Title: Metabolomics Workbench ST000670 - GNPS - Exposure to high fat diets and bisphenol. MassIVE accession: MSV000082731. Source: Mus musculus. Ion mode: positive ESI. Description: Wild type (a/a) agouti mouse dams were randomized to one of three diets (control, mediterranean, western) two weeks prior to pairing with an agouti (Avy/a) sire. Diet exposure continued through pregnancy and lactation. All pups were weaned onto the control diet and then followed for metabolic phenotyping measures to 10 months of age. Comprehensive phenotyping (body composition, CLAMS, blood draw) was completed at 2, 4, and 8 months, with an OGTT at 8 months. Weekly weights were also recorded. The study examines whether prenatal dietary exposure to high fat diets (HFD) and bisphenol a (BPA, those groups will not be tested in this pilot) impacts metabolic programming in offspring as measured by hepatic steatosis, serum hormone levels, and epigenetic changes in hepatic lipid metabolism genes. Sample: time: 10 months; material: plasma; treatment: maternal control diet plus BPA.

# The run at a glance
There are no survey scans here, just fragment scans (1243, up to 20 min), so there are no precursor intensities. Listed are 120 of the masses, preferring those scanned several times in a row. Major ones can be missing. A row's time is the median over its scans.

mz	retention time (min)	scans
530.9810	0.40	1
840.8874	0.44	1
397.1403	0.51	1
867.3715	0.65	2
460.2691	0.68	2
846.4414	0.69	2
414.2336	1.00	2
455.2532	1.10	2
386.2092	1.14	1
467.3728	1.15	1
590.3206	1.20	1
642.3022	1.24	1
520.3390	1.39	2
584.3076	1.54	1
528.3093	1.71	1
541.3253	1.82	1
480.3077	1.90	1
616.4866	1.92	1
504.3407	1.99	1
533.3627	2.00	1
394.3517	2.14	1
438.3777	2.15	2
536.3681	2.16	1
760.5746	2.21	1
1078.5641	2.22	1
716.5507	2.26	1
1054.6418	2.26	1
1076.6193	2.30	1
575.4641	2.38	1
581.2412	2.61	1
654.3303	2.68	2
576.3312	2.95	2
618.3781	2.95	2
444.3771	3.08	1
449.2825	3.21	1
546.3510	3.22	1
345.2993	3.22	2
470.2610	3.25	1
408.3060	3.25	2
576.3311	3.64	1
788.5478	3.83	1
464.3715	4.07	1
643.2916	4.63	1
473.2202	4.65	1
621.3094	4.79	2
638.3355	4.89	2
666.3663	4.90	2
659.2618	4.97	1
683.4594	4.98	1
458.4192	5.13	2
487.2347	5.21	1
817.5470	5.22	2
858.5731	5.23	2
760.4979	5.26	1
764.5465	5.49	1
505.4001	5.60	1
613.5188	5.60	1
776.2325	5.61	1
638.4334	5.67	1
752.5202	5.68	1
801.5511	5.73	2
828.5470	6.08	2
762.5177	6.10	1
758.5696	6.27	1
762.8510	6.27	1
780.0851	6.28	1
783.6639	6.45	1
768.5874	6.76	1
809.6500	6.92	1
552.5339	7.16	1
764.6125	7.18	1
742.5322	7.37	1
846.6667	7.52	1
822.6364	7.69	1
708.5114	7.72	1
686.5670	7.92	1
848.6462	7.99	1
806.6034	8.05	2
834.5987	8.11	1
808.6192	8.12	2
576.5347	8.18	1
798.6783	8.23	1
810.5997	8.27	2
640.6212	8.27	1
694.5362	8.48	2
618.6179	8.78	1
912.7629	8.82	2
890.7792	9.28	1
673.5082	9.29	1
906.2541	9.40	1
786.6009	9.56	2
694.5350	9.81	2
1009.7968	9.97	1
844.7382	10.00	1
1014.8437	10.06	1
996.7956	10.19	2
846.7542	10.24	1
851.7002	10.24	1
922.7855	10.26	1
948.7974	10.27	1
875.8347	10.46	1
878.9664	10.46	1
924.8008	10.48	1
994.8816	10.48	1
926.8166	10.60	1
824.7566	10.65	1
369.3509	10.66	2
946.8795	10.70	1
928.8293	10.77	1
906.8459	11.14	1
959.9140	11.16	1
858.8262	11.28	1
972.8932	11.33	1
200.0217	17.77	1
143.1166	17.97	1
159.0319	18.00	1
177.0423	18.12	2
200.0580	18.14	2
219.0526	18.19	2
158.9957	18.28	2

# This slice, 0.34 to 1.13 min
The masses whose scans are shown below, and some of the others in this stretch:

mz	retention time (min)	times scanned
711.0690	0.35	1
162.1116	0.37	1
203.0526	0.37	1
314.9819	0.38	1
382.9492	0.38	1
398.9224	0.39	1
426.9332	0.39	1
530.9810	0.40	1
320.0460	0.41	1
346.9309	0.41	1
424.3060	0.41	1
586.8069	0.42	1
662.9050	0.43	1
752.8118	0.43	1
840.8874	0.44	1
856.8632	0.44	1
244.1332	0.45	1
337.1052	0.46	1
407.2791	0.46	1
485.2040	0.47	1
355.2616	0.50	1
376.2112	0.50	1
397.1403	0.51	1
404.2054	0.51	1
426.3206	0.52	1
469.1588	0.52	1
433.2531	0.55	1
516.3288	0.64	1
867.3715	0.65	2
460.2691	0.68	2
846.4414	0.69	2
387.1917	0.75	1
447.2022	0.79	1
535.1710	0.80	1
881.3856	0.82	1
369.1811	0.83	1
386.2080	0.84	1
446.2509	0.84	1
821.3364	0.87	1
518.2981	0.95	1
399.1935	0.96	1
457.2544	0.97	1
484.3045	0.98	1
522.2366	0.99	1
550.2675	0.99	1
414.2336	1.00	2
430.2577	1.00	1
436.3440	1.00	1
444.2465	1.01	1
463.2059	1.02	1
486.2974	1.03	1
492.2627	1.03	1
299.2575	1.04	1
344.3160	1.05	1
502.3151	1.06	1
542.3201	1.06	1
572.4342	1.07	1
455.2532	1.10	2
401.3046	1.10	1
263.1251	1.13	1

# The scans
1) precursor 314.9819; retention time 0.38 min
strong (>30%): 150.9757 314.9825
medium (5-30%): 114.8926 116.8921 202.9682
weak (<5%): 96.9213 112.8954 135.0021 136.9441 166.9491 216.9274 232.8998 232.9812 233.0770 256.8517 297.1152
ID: Reads as inorganic or metal-containing ion. Estimated probability 0.80.

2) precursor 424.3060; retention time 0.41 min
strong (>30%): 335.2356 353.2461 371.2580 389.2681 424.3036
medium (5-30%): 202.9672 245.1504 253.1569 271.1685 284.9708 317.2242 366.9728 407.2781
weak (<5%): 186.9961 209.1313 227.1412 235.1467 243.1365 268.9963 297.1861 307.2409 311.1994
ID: [M+NH4]+ of C24H38O5; best candidate, uncertain: 7-Ketodeoxycholic acid, CC(CCC(=O)O)C1CCC2C3C(=O)CC4CC(O)CCC4(C)C3CC(O)C12C. Estimated probability 0.63. Likely class: Steroids and steroid derivatives.
Annotated peaks: 335.2356 = C24H31O+; 353.2461 = C24H33O2+; 371.2580 = C24H35O3+ (loss of 2 H2O + NH3); 389.2681 = C24H37O4+ (loss of H2O + NH3); 407.2781 = C24H39O5+ (loss of NH3); 424.3036 = C24H42NO5+ precursor
Ranked candidates for C24H38O5 [M+NH4]+: 7-Ketodeoxycholic acid, CC(CCC(=O)O)C1CCC2C3C(=O)CC4CC(O)CCC4(C)C3CC(O)C12C (0.63); none of these (0.37)

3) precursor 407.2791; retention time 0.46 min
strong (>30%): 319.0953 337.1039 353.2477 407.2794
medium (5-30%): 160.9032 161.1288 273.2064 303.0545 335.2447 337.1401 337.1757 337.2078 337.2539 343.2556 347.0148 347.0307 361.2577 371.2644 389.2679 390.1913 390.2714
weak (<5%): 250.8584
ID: Comes out with scan 2, and together they fit one molecule, C24H38O5, as [M+NH4]+ there and [M+H]+ here. That would make the ion C24H39O5+.

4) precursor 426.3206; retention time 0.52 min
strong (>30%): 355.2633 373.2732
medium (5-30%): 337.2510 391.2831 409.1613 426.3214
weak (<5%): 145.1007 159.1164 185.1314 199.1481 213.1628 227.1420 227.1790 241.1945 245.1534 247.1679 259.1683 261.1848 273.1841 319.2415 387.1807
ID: C24H40O5, seen as [M+NH4]+. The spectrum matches cholic acid, CC(CCC(=O)O)C1CCC2C3C(O)CC4CC(O)CCC4(C)C3CC(O)C12C (MSI level 2).
Annotated peaks: 145.1007 = C11H13+; 159.1164 = C12H15+; 199.1481 = C15H19+; 213.1628 = C16H21+; 227.1420 = C16H19O+; 227.1790 = C17H23+; 337.2510 = C24H33O+; 355.2633 = C24H35O2+; 373.2732 = C24H37O3+ (loss of 2 H2O + NH3); 391.2831 = C24H39O4+ (loss of H2O + NH3); 426.3214 = C24H44NO5+ precursor

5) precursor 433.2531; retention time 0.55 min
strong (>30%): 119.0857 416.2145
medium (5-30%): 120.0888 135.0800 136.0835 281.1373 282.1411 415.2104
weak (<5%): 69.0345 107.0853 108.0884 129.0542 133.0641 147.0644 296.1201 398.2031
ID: Fragments with one fitting formula: 119.0857 C9H11+. Ranked ion formulas (unconfirmed): C20H37N2O8+, score 0.16.

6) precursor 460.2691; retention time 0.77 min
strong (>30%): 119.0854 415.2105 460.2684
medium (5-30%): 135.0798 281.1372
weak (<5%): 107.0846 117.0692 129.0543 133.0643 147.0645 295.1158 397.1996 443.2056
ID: Ion formula probably C26H38NO6+. Estimated probability 0.59.
Annotated peaks: 119.0854 = C9H11+; 135.0798 = C9H11O+; 281.1372 = C15H21O5+ (loss of C11H17NO); 415.2105 = C24H31O6+ (loss of C2H7N); 460.2684 = C26H38NO6+ precursor

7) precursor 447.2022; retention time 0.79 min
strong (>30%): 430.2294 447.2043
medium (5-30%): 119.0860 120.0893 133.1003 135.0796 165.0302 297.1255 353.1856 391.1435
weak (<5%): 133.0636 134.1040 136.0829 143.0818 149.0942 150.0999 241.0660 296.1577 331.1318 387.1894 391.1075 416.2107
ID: Fragments with one fitting formula: 133.1003 C10H13+, 119.0860 C9H11+.

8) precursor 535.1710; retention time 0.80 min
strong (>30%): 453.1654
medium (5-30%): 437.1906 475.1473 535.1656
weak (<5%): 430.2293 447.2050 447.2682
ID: Mass differences fit C2H4O2 to 475.1473. Ranked ion formulas (unconfirmed): C19H37O13P2+, score 0.15.

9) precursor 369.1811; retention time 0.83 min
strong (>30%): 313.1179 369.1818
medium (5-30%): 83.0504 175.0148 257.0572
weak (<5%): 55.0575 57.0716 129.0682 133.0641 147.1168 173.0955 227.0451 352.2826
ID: Ion formula probably C21H25N2O4+. Estimated probability 0.73.
Annotated peaks: 227.0451 = C12H7N2O3+ (loss of C9H18O); 313.1179 = C17H17N2O4+ (loss of C4H8); 369.1818 = C21H25N2O4+ precursor

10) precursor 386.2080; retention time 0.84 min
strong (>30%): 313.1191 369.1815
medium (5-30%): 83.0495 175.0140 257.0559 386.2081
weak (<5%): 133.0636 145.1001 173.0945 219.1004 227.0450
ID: Ion formula probably C19H33NO5P+. Estimated probability 0.57.
Annotated peaks: 83.0495 = C5H7O+; 175.0140 = C6H8O4P+; 257.0559 = C11H14O5P+ (loss of C8H19N); 313.1191 = C15H22O5P+ (loss of C4H11N); 369.1815 = C19H30O5P+ (loss of NH3); 386.2081 = C19H33NO5P+ precursor

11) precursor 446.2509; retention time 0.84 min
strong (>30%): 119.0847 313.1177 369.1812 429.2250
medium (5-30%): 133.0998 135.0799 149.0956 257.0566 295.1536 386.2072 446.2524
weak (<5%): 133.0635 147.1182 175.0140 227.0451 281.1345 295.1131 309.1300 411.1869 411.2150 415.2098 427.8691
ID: Mass differences fit NH3 to 429.2250. Fragments with one fitting formula: 119.0847 C9H11+.

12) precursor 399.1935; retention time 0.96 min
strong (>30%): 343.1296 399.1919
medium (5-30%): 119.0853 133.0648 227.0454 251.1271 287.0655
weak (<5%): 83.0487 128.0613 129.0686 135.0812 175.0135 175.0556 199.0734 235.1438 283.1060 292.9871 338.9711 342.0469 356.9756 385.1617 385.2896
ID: Mass differences fit C4H8 to 343.1296. Fragments with one fitting formula: 119.0853 C9H11+.

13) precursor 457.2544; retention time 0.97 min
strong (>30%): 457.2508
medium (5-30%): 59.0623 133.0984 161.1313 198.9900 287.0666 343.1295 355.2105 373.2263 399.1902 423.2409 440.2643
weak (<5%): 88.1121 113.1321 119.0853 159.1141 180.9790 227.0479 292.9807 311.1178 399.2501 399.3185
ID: Fragments with one fitting formula: 119.0853 C9H11+, 113.1321 C8H17+, 88.1121 C5H14N+.

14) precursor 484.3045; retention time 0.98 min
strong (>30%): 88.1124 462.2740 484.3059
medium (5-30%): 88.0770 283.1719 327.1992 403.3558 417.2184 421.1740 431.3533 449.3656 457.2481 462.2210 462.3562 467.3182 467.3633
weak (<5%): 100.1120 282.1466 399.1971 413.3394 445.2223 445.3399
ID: Fragments with one fitting formula: 100.1120 C6H14N+, 88.1124 C5H14N+.

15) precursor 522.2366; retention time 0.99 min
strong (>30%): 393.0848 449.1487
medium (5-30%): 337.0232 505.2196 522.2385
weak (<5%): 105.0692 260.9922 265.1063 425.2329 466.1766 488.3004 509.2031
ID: Ranked ion formulas (unconfirmed): C23H42NO8P2+, score 0.12.

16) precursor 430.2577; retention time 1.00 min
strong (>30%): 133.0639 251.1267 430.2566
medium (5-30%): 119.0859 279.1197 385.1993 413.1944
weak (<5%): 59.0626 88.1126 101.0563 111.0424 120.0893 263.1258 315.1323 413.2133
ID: Mass differences fit C2H7N to 385.1993. Fragments with one fitting formula: 119.0859 C9H11+.

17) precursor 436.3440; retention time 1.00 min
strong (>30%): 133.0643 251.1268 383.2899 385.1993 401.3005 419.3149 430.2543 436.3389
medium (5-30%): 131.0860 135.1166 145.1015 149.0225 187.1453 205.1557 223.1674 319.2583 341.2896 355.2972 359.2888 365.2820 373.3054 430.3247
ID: Fragments with one fitting formula: 145.1015 C11H13+, 135.1166 C10H15+, 131.0860 C10H11+.

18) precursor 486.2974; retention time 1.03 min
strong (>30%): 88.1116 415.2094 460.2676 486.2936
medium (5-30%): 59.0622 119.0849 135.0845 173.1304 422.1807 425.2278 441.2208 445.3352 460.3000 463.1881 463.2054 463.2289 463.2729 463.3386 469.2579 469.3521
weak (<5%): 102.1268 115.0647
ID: Fragments with one fitting formula: 119.0849 C9H11+, 102.1268 C6H16N+, 88.1116 C5H14N+.

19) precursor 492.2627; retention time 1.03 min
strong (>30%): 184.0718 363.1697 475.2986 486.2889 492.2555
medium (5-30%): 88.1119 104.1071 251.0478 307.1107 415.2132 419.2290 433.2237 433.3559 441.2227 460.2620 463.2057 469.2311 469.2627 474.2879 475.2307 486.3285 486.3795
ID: Fragments with one fitting formula: 104.1071 C5H14NO+, 88.1119 C5H14N+. Often a marker: 104.1071 (choline); isomers are possible.

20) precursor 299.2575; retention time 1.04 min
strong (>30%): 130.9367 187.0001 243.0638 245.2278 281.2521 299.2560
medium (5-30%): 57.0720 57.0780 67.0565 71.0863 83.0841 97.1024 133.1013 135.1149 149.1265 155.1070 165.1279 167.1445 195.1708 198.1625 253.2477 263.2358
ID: Ion formula C18H35O3+; adduct and structure open. This scan alone may not settle the call.

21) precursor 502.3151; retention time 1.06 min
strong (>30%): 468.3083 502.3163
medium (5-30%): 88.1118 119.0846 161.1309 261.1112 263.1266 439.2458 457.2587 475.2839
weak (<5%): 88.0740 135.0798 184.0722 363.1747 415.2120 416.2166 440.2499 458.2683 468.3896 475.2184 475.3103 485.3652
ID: Mass differences fit C2H7N to 457.2587. Ranked ion formulas (unconfirmed): C29H44NO6+, score 0.55. Under C29H44NO6+: fragments: 457.2587 C27H37O6+, 439.2458 C27H35O5+, 415.2120 C24H31O6+, 263.1266 C15H19O4+, 261.1112 C15H17O4+, 161.1309 C12H17+, 135.0798 C9H11O+, 119.0846 C9H11+.

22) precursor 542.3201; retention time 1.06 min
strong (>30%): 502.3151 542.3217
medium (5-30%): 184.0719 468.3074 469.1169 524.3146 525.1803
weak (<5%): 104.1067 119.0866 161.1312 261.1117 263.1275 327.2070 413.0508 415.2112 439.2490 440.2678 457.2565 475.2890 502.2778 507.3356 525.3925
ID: [M+H]+ of LPC 20:5, C28H48NO7P (rule-based lipid annotation).
Annotated peaks: 104.1067 = C5H14NO+; 161.1312 = C12H17+; 184.0719 = C5H15NO4P+; 261.1117 = C15H17O4+; 263.1275 = C15H19O4+; 327.2070 = C18H32O3P+; 457.2565 = C23H40NO6P+•; 524.3146 = C28H47NO6P+ (loss of H2O); 542.3217 = C28H49NO7P+ precursor

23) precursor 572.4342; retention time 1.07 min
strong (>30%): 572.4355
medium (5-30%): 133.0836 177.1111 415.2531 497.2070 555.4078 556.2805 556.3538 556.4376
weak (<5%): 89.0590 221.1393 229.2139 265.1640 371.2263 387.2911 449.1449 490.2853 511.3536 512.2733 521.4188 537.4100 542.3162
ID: C28H62NO10+; most likely C28H58O10 as [M+NH4]+. No structure assigned.

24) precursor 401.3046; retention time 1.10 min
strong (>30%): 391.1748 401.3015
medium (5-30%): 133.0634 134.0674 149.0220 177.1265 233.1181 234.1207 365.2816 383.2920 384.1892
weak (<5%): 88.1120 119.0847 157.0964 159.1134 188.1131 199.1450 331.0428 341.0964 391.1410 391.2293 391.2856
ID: Ion formula probably C26H41O3+.

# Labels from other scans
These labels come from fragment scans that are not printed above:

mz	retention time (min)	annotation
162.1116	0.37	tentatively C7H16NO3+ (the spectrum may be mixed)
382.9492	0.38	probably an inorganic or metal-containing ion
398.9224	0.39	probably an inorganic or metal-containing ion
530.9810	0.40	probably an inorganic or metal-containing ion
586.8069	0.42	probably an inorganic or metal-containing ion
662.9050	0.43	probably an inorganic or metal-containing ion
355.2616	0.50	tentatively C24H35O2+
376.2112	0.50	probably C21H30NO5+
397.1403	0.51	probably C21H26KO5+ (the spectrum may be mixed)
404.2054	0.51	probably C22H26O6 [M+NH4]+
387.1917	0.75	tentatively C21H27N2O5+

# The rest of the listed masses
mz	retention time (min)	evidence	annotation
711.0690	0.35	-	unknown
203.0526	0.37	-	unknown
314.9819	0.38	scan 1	probably an inorganic or metal-containing ion
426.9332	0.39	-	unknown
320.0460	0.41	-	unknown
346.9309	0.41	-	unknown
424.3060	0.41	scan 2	tentatively 7-Ketodeoxycholic acid, C24H38O5 [M+NH4]+
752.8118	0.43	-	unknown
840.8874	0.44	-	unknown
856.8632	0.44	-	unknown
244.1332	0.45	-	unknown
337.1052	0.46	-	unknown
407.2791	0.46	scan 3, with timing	probably [M+H]+ of the molecule that gives 424.3060 (tentatively 7-Ketodeoxycholic acid)
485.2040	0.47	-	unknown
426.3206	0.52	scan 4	putatively cholic acid, C24H40O5 [M+NH4]+
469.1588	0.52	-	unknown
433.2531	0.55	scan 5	unknown
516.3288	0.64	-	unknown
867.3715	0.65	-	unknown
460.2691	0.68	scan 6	tentatively C26H38NO6+
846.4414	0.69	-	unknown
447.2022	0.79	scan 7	unknown
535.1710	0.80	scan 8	unknown
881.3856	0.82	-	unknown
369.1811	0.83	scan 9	tentatively C21H25N2O4+
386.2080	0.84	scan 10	tentatively C19H33NO5P+
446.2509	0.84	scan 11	unknown
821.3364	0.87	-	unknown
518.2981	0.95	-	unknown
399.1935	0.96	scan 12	unknown
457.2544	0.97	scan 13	unknown
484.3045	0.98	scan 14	unknown
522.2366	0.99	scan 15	unknown
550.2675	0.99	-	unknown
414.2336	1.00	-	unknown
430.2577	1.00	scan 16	unknown
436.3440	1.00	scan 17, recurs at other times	unknown (perhaps background, or a peak's tail)
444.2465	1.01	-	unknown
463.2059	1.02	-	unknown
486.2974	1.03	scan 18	unknown
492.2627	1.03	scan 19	unknown
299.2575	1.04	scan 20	probably C18H35O3+
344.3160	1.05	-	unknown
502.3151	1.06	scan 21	unknown
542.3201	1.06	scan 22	LPC 20:5, C28H48NO7P [M+H]+
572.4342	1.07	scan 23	probably C28H58O10 [M+NH4]+
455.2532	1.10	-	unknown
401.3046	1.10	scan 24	tentatively C26H41O3+
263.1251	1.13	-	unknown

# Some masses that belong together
- At 0.41 min, 2 masses probably come from one molecule, tentatively 7-Ketodeoxycholic acid (C24H38O5): 424.3060 [M+NH4]+ and 407.2791 [M+H]+.